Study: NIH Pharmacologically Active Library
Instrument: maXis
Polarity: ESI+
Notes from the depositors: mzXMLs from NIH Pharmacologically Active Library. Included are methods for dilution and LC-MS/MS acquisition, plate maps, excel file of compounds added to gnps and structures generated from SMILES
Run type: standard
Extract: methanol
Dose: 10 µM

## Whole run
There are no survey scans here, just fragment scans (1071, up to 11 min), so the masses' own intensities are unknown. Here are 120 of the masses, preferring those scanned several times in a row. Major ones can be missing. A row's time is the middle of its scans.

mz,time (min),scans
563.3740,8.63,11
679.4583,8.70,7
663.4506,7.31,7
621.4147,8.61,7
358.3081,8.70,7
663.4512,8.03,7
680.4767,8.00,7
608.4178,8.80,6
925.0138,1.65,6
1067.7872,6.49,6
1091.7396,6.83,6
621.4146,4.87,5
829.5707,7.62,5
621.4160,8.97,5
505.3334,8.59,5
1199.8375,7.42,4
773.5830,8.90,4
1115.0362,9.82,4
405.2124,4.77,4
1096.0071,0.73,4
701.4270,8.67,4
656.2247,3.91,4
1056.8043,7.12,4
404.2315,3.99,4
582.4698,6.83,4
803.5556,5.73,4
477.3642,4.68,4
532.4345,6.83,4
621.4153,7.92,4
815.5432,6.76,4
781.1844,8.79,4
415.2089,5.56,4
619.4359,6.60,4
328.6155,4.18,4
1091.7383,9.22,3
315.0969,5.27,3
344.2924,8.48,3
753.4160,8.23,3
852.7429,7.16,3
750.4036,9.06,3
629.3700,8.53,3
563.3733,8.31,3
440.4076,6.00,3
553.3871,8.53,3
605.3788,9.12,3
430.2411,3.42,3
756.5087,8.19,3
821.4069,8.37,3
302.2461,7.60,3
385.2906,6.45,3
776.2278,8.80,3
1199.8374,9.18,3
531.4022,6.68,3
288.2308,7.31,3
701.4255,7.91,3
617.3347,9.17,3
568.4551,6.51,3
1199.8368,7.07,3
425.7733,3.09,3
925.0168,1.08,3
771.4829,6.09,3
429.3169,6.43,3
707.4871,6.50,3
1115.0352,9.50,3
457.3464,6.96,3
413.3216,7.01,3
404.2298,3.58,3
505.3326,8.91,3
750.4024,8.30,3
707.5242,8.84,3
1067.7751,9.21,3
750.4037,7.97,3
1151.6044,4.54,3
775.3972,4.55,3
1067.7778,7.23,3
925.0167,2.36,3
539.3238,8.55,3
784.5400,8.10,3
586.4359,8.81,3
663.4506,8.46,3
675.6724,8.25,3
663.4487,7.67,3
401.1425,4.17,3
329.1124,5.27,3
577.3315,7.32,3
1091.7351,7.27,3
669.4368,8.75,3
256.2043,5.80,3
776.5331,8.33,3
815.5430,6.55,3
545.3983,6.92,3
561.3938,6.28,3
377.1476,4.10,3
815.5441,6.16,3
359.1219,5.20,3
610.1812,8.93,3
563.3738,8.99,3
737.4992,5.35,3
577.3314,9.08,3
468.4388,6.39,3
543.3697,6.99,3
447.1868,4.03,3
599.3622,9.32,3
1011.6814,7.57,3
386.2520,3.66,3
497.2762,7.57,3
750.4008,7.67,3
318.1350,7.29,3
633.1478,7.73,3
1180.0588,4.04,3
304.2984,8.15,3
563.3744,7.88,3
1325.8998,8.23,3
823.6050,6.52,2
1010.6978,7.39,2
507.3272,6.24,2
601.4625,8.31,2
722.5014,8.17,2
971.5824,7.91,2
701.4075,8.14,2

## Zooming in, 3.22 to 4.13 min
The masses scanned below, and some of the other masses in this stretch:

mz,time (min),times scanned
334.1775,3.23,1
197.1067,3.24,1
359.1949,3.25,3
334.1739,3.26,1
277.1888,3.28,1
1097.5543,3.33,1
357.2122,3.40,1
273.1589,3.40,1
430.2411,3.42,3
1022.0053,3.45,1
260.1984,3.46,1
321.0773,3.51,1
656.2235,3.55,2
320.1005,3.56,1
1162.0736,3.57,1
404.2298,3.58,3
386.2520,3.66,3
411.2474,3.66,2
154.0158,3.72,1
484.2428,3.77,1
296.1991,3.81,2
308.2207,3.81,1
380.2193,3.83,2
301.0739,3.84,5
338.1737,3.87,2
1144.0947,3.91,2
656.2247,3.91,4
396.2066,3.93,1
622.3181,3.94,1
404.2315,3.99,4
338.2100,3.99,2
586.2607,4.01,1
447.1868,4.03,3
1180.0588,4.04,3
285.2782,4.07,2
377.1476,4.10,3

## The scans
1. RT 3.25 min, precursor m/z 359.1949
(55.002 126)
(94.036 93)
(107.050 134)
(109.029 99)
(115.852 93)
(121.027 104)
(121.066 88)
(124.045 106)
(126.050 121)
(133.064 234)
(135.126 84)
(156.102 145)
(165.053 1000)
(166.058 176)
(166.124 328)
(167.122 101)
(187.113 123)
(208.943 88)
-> [M+H]+ of C20H26N2O4; best candidate, uncertain: Itopride, COc1ccc(C(=O)NCc2ccc(OCCN(C)C)cc2)cc1OC. Estimated probability 0.58.
Chance of each structure for C20H26N2O4 [M+H]+:
  Itopride, COc1ccc(C(=O)NCc2ccc(OCCN(C)C)cc2)cc1OC: 58%
  not listed: 42%
Assigned peaks:
  107.050 C7H7O+
  109.029 C6H5O2+
  121.027 C7H5O2+
  121.066 C8H9O+
  133.064 C9H9O+
  156.102 C8H14NO2+
  165.053 C9H9O3+
  166.124 C10H16NO+
  187.113 C13H15O+

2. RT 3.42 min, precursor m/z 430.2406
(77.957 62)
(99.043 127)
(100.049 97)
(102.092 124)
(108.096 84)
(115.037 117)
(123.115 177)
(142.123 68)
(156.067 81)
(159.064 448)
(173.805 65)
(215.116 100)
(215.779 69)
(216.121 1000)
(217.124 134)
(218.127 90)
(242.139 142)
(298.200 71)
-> Likely COC(=O)CCC(=O)OCCN1C(C)(C)CC(OC(=O)CCC(=O)OC)CC1(C)C (C21H35NO8, [M+H]+). Estimated probability 0.74.
Chance of each structure for C21H35NO8 [M+H]+:
  COC(=O)CCC(=O)OCCN1C(C)(C)CC(OC(=O)CCC(=O)OC)CC1(C)C: 74%
  not listed: 26%
Assigned peaks:
  99.043 C5H7O2+
  102.092 C5H12NO+
  115.037 C5H7O3+ (*C(=O)CCC(=O)OC)
  123.115 C9H15+
  142.123 C8H16NO+
  156.067 C7H10NO3+
  159.064 C7H11O4+ (*CCOC(=O)CCC(=O)OC)
  216.121 C10H18NO4+
  242.139 C12H20NO4+
  298.200 C16H28NO4+

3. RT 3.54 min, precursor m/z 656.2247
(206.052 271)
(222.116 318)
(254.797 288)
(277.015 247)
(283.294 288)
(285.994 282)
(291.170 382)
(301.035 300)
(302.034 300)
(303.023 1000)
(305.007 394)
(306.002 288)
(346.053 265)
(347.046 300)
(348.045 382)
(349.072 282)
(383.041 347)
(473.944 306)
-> [2M+NH4]+ of C13H14ClN7O: Benzamil, N=C(NCc1ccccc1)NC(=O)c1nc(Cl)c(N)nc1N. This ion alone may not settle the call. Estimated probability 0.93.
Assigned peaks:
  285.994 C14H6Cl2N3+

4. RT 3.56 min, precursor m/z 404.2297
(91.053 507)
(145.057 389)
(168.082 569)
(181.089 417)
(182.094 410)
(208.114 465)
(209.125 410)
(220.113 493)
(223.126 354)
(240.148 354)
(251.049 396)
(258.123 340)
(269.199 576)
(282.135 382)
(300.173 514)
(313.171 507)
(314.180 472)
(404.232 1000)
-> [M+H]+ of C25H29N3O2; best candidate, uncertain: metergoline, CN1CC(CNC(=O)OCc2ccccc2)CC2c3cccc4c3c(cn4C)CC21. This scan alone may not settle the call. Estimated probability 0.53.
Chance of each structure for C25H29N3O2 [M+H]+:
  metergoline, CN1CC(CNC(=O)OCc2ccccc2)CC2c3cccc4c3c(cn4C)CC21: 53%
  not listed: 47%
Assigned peaks:
  91.053 C7H7+
  168.082 C12H10N+
  182.094 C13H12N+
  208.114 C15H14N+
  220.113 C16H14N+
  240.148 C15H18N3+
  258.123 C14H16N3O2+
  269.199 C18H25N2+
  313.171 C22H21N2+
  404.232 C25H30N3O2+ (precursor)

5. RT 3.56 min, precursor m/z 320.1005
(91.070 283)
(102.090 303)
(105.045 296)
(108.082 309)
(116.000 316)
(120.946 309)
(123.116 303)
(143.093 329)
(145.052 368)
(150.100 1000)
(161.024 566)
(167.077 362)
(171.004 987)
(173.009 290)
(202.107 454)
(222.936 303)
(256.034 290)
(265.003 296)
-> [M+H]+ of C13H14ClN7O: Benzamil, N=C(NCc1ccccc1)NC(=O)c1nc(Cl)c(N)nc1N. Estimated probability 1.00. Likely class: Diazines.
Chance of each structure for C13H14ClN7O [M+H]+:
  Benzamil, N=C(NCc1ccccc1)NC(=O)c1nc(Cl)c(N)nc1N: 100%
  not listed: 0%
Assigned peaks:
  108.082 C7H10N+ (*NCc1ccccc1)
  116.000 C3H3ClN3+
  143.093 C5H11N4O+
  150.100 C8H12N3+ (*NC(=N)NCc1ccccc1)
  202.107 C10H12N5+

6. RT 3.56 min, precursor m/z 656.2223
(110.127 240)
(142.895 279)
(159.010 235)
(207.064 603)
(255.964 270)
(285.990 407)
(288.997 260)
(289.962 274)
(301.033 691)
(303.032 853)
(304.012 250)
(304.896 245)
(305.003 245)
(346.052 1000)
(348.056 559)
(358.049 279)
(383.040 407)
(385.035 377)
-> Likely Benzamil, N=C(NCc1ccccc1)NC(=O)c1nc(Cl)c(N)nc1N (C13H14ClN7O, [2M+NH4]+). This ion alone may not settle the call. Estimated probability 0.85.
Assigned peaks:
  159.010 C3H9Cl2N2O+
  385.035 C17H11Cl2N6O+

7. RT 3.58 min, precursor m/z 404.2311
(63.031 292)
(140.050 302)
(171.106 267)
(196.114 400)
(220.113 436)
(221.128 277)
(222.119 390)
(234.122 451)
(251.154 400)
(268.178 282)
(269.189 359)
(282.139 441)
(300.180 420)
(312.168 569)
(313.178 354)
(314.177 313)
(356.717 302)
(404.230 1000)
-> [M+H]+ of C25H29N3O2; best candidate, uncertain: metergoline, CN1CC(CNC(=O)OCc2ccccc2)CC2c3cccc4c3c(cn4C)CC21. Estimated probability 0.58. Likely class: Quinolines and derivatives.
Chance of each structure for C25H29N3O2 [M+H]+:
  metergoline, CN1CC(CNC(=O)OCc2ccccc2)CC2c3cccc4c3c(cn4C)CC21: 58%
  not listed: 42%
Assigned peaks:
  140.050 C10H6N+
  220.113 C16H14N+
  221.128 C12H17N2O2+
  234.122 C12H16N3O2+
  251.154 C17H19N2+
  268.178 C17H22N3+
  269.189 C19H25O+
  312.168 C18H22N3O2+
  404.230 C25H30N3O2+ (precursor)

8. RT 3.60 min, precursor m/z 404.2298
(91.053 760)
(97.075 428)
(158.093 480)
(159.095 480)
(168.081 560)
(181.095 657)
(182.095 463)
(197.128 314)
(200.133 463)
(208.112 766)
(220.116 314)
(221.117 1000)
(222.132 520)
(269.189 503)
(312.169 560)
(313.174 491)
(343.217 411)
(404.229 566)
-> [M+H]+ of C25H29N3O2; best candidate, uncertain: metergoline, CN1CC(CNC(=O)OCc2ccccc2)CC2c3cccc4c3c(cn4C)CC21. Estimated probability 0.58. Likely class: Quinolines and derivatives.
Chance of each structure for C25H29N3O2 [M+H]+:
  metergoline, CN1CC(CNC(=O)OCc2ccccc2)CC2c3cccc4c3c(cn4C)CC21: 58%
  not listed: 42%
Assigned peaks:
  91.053 C7H7+
  97.075 C5H9N2+
  158.093 C6H12N3O2+
  168.081 C12H10N+
  181.095 C9H13N2O2+
  182.095 C13H12N+
  197.128 C10H17N2O2+
  208.112 C15H14N+
  269.189 C19H25O+
  312.169 C18H22N3O2+
  343.217 C24H27N2+
  404.229 C25H30N3O2+ (precursor)

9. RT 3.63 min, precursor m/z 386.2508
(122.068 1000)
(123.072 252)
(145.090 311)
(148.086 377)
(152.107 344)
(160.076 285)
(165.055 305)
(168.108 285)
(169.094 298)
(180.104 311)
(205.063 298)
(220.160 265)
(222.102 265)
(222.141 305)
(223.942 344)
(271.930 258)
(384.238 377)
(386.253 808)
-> [M+H]+ of C21H31N5O2; best candidate, uncertain: buspirone, O=C1CC2(CCCC2)CC(=O)N1CCCCN1CCN(c2ncccn2)CC1. Estimated probability 0.58.
Chance of each structure for C21H31N5O2 [M+H]+:
  buspirone, O=C1CC2(CCCC2)CC(=O)N1CCCCN1CCN(c2ncccn2)CC1: 58%
  not listed: 42%
Assigned peaks:
  148.086 C8H10N3+
  152.107 C9H14NO+
  160.076 C10H10NO+
  386.253 C21H32N5O2+ (precursor)

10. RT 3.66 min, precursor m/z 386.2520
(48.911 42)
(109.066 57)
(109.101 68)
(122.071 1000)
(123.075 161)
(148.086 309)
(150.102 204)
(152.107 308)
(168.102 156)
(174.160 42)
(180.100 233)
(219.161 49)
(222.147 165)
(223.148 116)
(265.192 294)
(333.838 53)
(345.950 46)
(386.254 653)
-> Likely buspirone, O=C1CC2(CCCC2)CC(=O)N1CCCCN1CCN(c2ncccn2)CC1 (C21H31N5O2, [M+H]+). Estimated probability 0.86. Likely class: Diazinanes.
Chance of each structure for C21H31N5O2 [M+H]+:
  buspirone, O=C1CC2(CCCC2)CC(=O)N1CCCCN1CCN(c2ncccn2)CC1: 86%
  not listed: 14%
Assigned peaks:
  109.066 C7H9O+
  109.101 C8H13+
  122.071 C6H8N3+
  148.086 C8H10N3+
  150.102 C8H12N3+
  152.107 C9H14NO+
  168.102 C9H14NO2+ (*N1C(=O)CC2(CCCC2)CC1=O)
  174.160 C8H20N3O+
  223.148 C17H19+
  386.254 C21H32N5O2+ (precursor)

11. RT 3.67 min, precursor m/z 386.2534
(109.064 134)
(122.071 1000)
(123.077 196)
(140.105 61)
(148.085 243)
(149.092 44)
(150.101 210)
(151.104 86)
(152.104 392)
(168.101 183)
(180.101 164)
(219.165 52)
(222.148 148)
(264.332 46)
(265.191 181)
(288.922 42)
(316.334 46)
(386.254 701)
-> Likely buspirone, O=C1CC2(CCCC2)CC(=O)N1CCCCN1CCN(c2ncccn2)CC1 (C21H31N5O2, [M+H]+). Estimated probability 0.86. Likely class: Diazinanes.
Chance of each structure for C21H31N5O2 [M+H]+:
  buspirone, O=C1CC2(CCCC2)CC(=O)N1CCCCN1CCN(c2ncccn2)CC1: 86%
  not listed: 14%
Assigned peaks:
  109.064 C7H9O+
  122.071 C6H8N3+
  148.085 C8H10N3+
  150.101 C8H12N3+
  168.101 C9H14NO2+ (*N1C(=O)CC2(CCCC2)CC1=O)
  180.101 C10H14NO2+ (*CN1C(=O)CC2(CCCC2)CC1=O)
  222.148 C13H20NO2+ (*CCCCN1C(=O)CC2(CCCC2)CC1=O)
  265.191 C15H25N2O2+
  386.254 C21H32N5O2+ (precursor)

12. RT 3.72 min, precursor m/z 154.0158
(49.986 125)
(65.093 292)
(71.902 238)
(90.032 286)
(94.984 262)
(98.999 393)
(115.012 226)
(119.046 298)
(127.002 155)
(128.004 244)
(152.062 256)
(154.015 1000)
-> Tentative composition C6H5ClN3+. This scan alone may not settle the call.

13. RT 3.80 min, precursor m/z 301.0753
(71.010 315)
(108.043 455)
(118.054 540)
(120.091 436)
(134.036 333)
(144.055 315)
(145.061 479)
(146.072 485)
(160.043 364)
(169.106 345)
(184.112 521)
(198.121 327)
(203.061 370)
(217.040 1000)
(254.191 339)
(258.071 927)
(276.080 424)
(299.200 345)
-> Tentative composition C14H13N4O2S+. This scan alone may not settle the call.

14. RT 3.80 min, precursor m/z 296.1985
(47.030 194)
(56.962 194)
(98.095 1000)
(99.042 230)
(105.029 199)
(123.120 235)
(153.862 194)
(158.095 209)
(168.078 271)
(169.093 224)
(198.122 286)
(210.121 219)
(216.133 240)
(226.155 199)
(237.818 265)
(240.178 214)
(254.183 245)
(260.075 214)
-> Tentative composition C20H26NO+. This scan alone may not settle the call. Much of the strong signal is not assigned to this ion.

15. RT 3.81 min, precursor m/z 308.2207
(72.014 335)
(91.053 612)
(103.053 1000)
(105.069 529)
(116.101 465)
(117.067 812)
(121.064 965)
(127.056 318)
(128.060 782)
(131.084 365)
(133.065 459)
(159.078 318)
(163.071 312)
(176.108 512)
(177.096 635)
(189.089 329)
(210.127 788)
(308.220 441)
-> [M+H]+ of C18H29NO3; best candidate, uncertain: Betaxolol, CC(C)NCC(O)COc1ccc(CCOCC2CC2)cc1. Estimated probability 0.58.
Chance of each structure for C18H29NO3 [M+H]+:
  Betaxolol, CC(C)NCC(O)COc1ccc(CCOCC2CC2)cc1: 58%
  not listed: 42%
Assigned peaks:
  91.053 C7H7+
  103.053 C8H7+
  105.069 C8H9+
  121.064 C8H9O+
  127.056 C10H7+
  131.084 C10H11+
  133.065 C9H9O+
  176.108 C11H14NO+
  210.127 C15H16N+
  308.220 C18H30NO3+ (precursor)

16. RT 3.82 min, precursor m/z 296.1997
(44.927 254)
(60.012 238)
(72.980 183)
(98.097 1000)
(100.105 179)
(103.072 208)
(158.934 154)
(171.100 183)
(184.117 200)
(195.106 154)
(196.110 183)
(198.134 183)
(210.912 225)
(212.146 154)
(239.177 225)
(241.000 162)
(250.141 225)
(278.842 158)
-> Tentative composition C20H26NO+. Much of the strong signal is not assigned to this ion.

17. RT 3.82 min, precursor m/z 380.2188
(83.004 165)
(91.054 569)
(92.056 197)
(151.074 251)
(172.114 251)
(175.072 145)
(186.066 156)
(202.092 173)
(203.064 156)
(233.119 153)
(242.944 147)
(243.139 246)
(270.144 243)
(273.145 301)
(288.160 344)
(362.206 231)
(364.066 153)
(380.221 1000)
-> [M+H]+ of C24H29NO3; best candidate, uncertain: donepezil, COc1cc2c(cc1OC)C(=O)C(CC1CCN(Cc3ccccc3)CC1)C2. Much of the strong signal is not assigned to this ion.

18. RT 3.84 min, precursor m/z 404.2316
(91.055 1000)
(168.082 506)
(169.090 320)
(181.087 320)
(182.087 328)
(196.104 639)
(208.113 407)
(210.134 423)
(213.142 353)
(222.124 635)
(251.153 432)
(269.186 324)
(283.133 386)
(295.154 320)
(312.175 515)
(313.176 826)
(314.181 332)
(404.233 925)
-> [M+H]+ of C25H29N3O2; best candidate, uncertain: metergoline, CN1CC(CNC(=O)OCc2ccccc2)CC2c3cccc4c3c(cn4C)CC21. Estimated probability 0.58. Likely class: Quinolines and derivatives.
Chance of each structure for C25H29N3O2 [M+H]+:
  metergoline, CN1CC(CNC(=O)OCc2ccccc2)CC2c3cccc4c3c(cn4C)CC21: 58%
  CN1CC(C(Cc2ccccc2)OC(N)=O)CC2c3cccc4c3c(cn4C)CC21: 6%
  not listed: 36%
Assigned peaks:
  91.055 C7H7+
  168.082 C12H10N+
  208.113 C15H14N+
  222.124 C11H16N3O2+
  251.153 C17H19N2+
  312.175 C23H22N+
  404.233 C25H30N3O2+ (precursor)

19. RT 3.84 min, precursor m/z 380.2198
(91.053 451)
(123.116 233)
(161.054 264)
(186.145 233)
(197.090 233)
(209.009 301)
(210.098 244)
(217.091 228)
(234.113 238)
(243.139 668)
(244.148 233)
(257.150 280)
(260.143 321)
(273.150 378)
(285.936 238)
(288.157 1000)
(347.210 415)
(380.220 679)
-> [M+H]+ of C24H29NO3; best candidate, uncertain: donepezil, COc1cc2c(cc1OC)C(=O)C(CC1CCN(Cc3ccccc3)CC1)C2.

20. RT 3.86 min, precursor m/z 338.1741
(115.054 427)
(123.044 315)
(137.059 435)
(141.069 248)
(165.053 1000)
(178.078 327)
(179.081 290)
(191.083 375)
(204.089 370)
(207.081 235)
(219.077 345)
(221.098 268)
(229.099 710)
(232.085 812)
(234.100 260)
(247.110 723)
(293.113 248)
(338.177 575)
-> [M+H]+ of C21H23NO3; best candidate, uncertain: Olopatadine, CN(C)CCC=C1c2ccccc2COc2ccc(CC(=O)O)cc21. Estimated probability 0.58. Likely class: Benzoxepines.
Chance of each structure for C21H23NO3 [M+H]+:
  Olopatadine, CN(C)CCC=C1c2ccccc2COc2ccc(CC(=O)O)cc21: 58%
  CN(C)CCC=C1c2ccccc2COc2cccc(CC(=O)O)c21: 7%
  CN(C)CCC=C1c2ccccc2COc2cc(CC(=O)O)ccc21: 4%
  not listed: 31%
Assigned peaks:
  115.054 C9H7+
  123.044 C7H7O2+
  137.059 C8H9O2+
  141.069 C11H9+
  165.053 C9H9O3+
  207.081 C15H11O+
  221.098 C16H13O+
  229.099 C18H13+
  247.110 C18H15O+
  293.113 C19H17O3+
  338.177 C21H24NO3+ (precursor)

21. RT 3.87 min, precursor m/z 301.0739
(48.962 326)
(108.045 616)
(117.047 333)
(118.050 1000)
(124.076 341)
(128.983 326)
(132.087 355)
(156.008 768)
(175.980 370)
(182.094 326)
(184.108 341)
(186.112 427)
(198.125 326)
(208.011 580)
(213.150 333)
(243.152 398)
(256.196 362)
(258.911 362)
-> [M+H]+ of C14H12N4O2S; best candidate, uncertain: Sulfaquinoxaline, Nc1ccc(S(=O)(=O)Nc2cnc3ccccc3n2)cc1.

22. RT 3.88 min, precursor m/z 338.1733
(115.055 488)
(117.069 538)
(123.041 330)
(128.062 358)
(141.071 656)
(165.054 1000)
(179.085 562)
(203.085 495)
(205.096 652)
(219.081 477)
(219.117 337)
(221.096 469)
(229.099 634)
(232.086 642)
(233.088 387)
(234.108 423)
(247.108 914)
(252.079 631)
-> [M+H]+ of C21H23NO3: Olopatadine, CN(C)CCC=C1c2ccccc2COc2ccc(CC(=O)O)cc21, or an isomer much like it. Estimated probability 1.00. Likely class: Benzoxepines.
Chance of each structure for C21H23NO3 [M+H]+:
  Olopatadine, CN(C)CCC=C1c2ccccc2COc2ccc(CC(=O)O)cc21: 41%
  not listed: 59%
Assigned peaks:
  115.055 C9H7+
  117.069 C9H9+
  141.071 C11H9+
  165.054 C9H9O3+
  179.085 C14H11+
  203.085 C16H11+
  219.081 C16H11O+
  219.117 C17H15+
  221.096 C16H13O+
  229.099 C18H13+
  247.108 C18H15O+

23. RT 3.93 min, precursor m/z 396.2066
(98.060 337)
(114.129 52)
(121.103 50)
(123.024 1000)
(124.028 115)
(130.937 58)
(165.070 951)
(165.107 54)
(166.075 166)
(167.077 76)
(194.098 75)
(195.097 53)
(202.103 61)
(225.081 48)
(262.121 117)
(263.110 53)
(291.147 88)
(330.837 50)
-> [M+H]+ of C23H26FN3O2: Spiperone, O=C(CCCN1CCC2(CC1)C(=O)NCN2c1ccccc1)c1ccc(F)cc1. Estimated probability 0.96. Likely class: Organooxygen compounds.
Chance of each structure for C23H26FN3O2 [M+H]+:
  Spiperone, O=C(CCCN1CCC2(CC1)C(=O)NCN2c1ccccc1)c1ccc(F)cc1: 96%
  not listed: 4%
Assigned peaks:
  98.060 C5H8NO+
  121.103 C6H14FO+
  165.107 C11H14F+
  202.103 C13H13FN+
  225.081 C14H10FN2+

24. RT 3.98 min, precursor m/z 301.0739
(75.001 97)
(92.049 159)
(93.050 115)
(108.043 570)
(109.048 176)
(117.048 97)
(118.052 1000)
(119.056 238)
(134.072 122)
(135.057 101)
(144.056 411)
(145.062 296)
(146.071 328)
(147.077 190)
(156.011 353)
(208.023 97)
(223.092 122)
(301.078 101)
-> Likely Sulfaquinoxaline, Nc1ccc(S(=O)(=O)Nc2cnc3ccccc3n2)cc1 (C14H12N4O2S, [M+H]+). Estimated probability 0.84.
Chance of each structure for C14H12N4O2S [M+H]+:
  Sulfaquinoxaline, Nc1ccc(S(=O)(=O)Nc2cnc3ccccc3n2)cc1: 84%
  4-amino-N-quinoxalin-6-ylbenzenesulfonamide, Nc1ccc(S(=O)(=O)Nc2ccc3nccnc3c2)cc1: 5%
  not listed: 11%
Assigned peaks:
  92.049 C6H6N+ (*c1ccc(N)cc1)
  144.056 C8H6N3+ (*Nc1cnc2ccccc2n1)
  146.071 C8H8N3+ (*Nc1cnc2ccccc2n1)
  156.011 C6H6NO2S+ (*S(=O)(=O)c1ccc(N)cc1)
  301.078 C14H13N4O2S+ (precursor)

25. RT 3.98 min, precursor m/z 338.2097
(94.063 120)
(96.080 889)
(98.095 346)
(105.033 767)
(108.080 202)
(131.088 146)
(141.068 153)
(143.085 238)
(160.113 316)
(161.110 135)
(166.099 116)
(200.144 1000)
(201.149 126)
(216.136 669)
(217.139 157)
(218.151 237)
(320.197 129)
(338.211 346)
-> [M+H]+ of C22H27NO2; best candidate, uncertain: lobeline, CN1C(CC(=O)c2ccccc2)CCCC1CC(O)c1ccccc1. Estimated probability 0.58. Likely class: Organooxygen compounds.
Chance of each structure for C22H27NO2 [M+H]+:
  lobeline, CN1C(CC(=O)c2ccccc2)CCCC1CC(O)c1ccccc1: 58%
  CN1C(CC(=O)c2ccccc2)CCCC1C(O)Cc1ccccc1: 4%
  CN1C(CC(=O)c2ccccc2)CCCC1C(CO)c1ccccc1: 4%
  not listed: 34%
Assigned peaks:
  94.063 C6H8N+
  96.080 C6H10N+
  98.095 C6H12N+
  105.033 C7H5O+
  108.080 C7H10N+
  141.068 C11H9+
  143.085 C11H11+
  160.113 C11H14N+
  200.144 C14H18N+
  216.136 C14H18NO+
  218.151 C14H20NO+
  320.197 C22H26NO+
  338.211 C22H28NO2+ (precursor)

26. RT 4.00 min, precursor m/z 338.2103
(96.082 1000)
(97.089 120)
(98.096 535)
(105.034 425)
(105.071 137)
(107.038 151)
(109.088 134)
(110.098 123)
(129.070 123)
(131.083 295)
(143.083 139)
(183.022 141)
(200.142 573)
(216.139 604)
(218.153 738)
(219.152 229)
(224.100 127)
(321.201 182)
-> Tentatively lobeline, CN1C(CC(=O)c2ccccc2)CCCC1CC(O)c1ccccc1 or a related isomer (C22H27NO2, [M+H]+). Estimated probability 0.53.
Chance of each structure for C22H27NO2 [M+H]+:
  lobeline, CN1C(CC(=O)c2ccccc2)CCCC1CC(O)c1ccccc1: 32%
  CC1CCCC(CC(=O)c2ccccc2)(CC(O)c2ccccc2)N1: 4%
  not listed: 64%
Assigned peaks:
  96.082 C6H10N+
  98.096 C6H12N+
  105.034 C7H5O+
  105.071 C8H9+
  129.070 C10H9+
  143.083 C11H11+
  200.142 C14H18N+
  216.139 C14H18NO+
  218.153 C14H20NO+

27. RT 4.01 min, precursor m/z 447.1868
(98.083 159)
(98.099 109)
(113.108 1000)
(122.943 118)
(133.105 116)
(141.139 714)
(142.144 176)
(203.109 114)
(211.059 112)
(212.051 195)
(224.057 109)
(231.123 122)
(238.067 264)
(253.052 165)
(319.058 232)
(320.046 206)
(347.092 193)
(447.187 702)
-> [M+H]+ of C22H30N4O2S2: Thioproperazine, CN1CCN(CCCN2c3ccccc3Sc3ccc(S(=O)(=O)N(C)C)cc32)CC1. Estimated probability 1.00. Likely class: Benzothiazines.
Chance of each structure for C22H30N4O2S2 [M+H]+:
  Thioproperazine, CN1CCN(CCCN2c3ccccc3Sc3ccc(S(=O)(=O)N(C)C)cc32)CC1: 100%
  not listed: 0%
Assigned peaks:
  113.108 C6H13N2+ (*CN1CCN(C)CC1)
  133.105 C7H17S+
  141.139 C8H17N2+ (*CCCN1CCN(C)CC1)
  203.109 C10H19O2S+
  224.057 C11H14NS2+
  253.052 C13H9N4S+
  319.058 C15H15N2O2S2+ (*CN1c2ccccc2Sc2ccc(S(=O)(=O)N(C)C)cc21)
  447.187 C22H31N4O2S2+ (precursor)

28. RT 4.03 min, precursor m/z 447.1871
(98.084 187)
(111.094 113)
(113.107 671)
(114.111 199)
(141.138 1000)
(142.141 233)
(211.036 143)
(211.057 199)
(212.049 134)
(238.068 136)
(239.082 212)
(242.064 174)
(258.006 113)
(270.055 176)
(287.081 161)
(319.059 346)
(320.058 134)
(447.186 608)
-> [M+H]+ of C22H30N4O2S2: Thioproperazine, CN1CCN(CCCN2c3ccccc3Sc3ccc(S(=O)(=O)N(C)C)cc32)CC1. Estimated probability 1.00. Likely class: Benzothiazines.
Chance of each structure for C22H30N4O2S2 [M+H]+:
  Thioproperazine, CN1CCN(CCCN2c3ccccc3Sc3ccc(S(=O)(=O)N(C)C)cc32)CC1: 100%
  not listed: 0%
Assigned peaks:
  113.107 C6H13N2+ (*CN1CCN(C)CC1)
  141.138 C8H17N2+ (*CCCN1CCN(C)CC1)
  211.036 C9H11N2S2+
  258.006 C13H8NOS2+
  270.055 C15H12NO2S+
  287.081 C15H15N2O2S+
  319.059 C15H15N2O2S2+ (*CN1c2ccccc2Sc2ccc(S(=O)(=O)N(C)C)cc21)
  447.186 C22H31N4O2S2+ (precursor)

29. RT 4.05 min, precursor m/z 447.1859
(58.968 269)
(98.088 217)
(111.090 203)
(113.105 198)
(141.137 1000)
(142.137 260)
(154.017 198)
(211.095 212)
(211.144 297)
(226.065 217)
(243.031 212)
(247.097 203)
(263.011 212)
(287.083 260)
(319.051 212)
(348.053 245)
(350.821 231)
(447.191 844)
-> [M+H]+ of C22H30N4O2S2; best candidate, uncertain: Thioproperazine, CN1CCN(CCCN2c3ccccc3Sc3ccc(S(=O)(=O)N(C)C)cc32)CC1. Estimated probability 0.58.
Chance of each structure for C22H30N4O2S2 [M+H]+:
  Thioproperazine, CN1CCN(CCCN2c3ccccc3Sc3ccc(S(=O)(=O)N(C)C)cc32)CC1: 58%
  not listed: 42%
Assigned peaks:
  111.090 C6H11N2+
  141.137 C8H17N2+
  211.144 C11H19N2O2+
  287.083 C15H15N2O2S+
  447.191 C22H31N4O2S2+ (precursor)

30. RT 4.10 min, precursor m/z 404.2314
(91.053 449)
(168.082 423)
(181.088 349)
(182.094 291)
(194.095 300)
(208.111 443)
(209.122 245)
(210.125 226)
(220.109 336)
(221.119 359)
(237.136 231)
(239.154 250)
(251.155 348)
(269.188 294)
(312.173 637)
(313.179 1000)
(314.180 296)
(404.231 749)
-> [M+H]+ of C25H29N3O2: metergoline, CN1CC(CNC(=O)OCc2ccccc2)CC2c3cccc4c3c(cn4C)CC21, or an isomer much like it. Estimated probability 0.90.
Chance of each structure for C25H29N3O2 [M+H]+:
  metergoline, CN1CC(CNC(=O)OCc2ccccc2)CC2c3cccc4c3c(cn4C)CC21: 47%
  not listed: 53%
Assigned peaks:
  91.053 C7H7+
  168.082 C12H10N+
  182.094 C13H12N+
  194.095 C14H12N+
  208.111 C15H14N+
  237.136 C16H17N2+
  239.154 C16H19N2+
  251.155 C17H19N2+
  269.188 C19H25O+
  404.231 C25H30N3O2+ (precursor)

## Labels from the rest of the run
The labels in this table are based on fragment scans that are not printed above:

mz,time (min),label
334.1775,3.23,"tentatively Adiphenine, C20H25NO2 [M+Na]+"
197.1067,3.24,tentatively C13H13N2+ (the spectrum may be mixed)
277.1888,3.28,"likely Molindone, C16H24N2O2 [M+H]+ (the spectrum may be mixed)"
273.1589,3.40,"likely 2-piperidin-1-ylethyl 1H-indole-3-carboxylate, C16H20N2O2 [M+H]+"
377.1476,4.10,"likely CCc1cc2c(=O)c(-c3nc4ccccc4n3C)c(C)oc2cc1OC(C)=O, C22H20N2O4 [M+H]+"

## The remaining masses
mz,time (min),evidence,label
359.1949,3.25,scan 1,"tentatively Itopride, C20H26N2O4 [M+H]+"
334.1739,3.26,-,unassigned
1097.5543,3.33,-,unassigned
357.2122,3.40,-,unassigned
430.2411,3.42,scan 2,"likely COC(=O)CCC(=O)OCCN1C(C)(C)CC(OC(=O)CCC(=O)OC)CC1(C)C, C21H35NO8 [M+H]+, usually a lab contaminant"
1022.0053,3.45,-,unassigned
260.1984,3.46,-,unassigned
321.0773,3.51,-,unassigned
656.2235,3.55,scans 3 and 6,"likely Benzamil, C13H14ClN7O [2M+NH4]+"
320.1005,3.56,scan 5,"Benzamil, C13H14ClN7O [M+H]+"
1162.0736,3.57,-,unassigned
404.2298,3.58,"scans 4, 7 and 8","tentatively metergoline, C25H29N3O2 [M+H]+"
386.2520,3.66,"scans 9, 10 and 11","likely buspirone, C21H31N5O2 [M+H]+"
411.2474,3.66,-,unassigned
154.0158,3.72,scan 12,tentatively C6H5ClN3+
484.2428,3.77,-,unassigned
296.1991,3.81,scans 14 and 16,tentatively C20H26NO+ (the spectrum may be mixed)
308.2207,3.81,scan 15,"tentatively Betaxolol, C18H29NO3 [M+H]+"
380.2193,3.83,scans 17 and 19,"tentatively donepezil, C24H29NO3 [M+H]+ (the spectrum may be mixed)"
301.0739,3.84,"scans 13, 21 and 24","likely Sulfaquinoxaline, C14H12N4O2S [M+H]+, often an added standard"
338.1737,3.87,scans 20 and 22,"Olopatadine or an isomer, C21H23NO3 [M+H]+"
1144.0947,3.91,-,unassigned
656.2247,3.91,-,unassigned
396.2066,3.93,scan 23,"Spiperone, C23H26FN3O2 [M+H]+"
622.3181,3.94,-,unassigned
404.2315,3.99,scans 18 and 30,"metergoline or an isomer, C25H29N3O2 [M+H]+"
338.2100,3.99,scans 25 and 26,"tentatively lobeline, C22H27NO2 [M+H]+"
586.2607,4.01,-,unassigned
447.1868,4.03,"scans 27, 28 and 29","Thioproperazine, C22H30N4O2S2 [M+H]+"
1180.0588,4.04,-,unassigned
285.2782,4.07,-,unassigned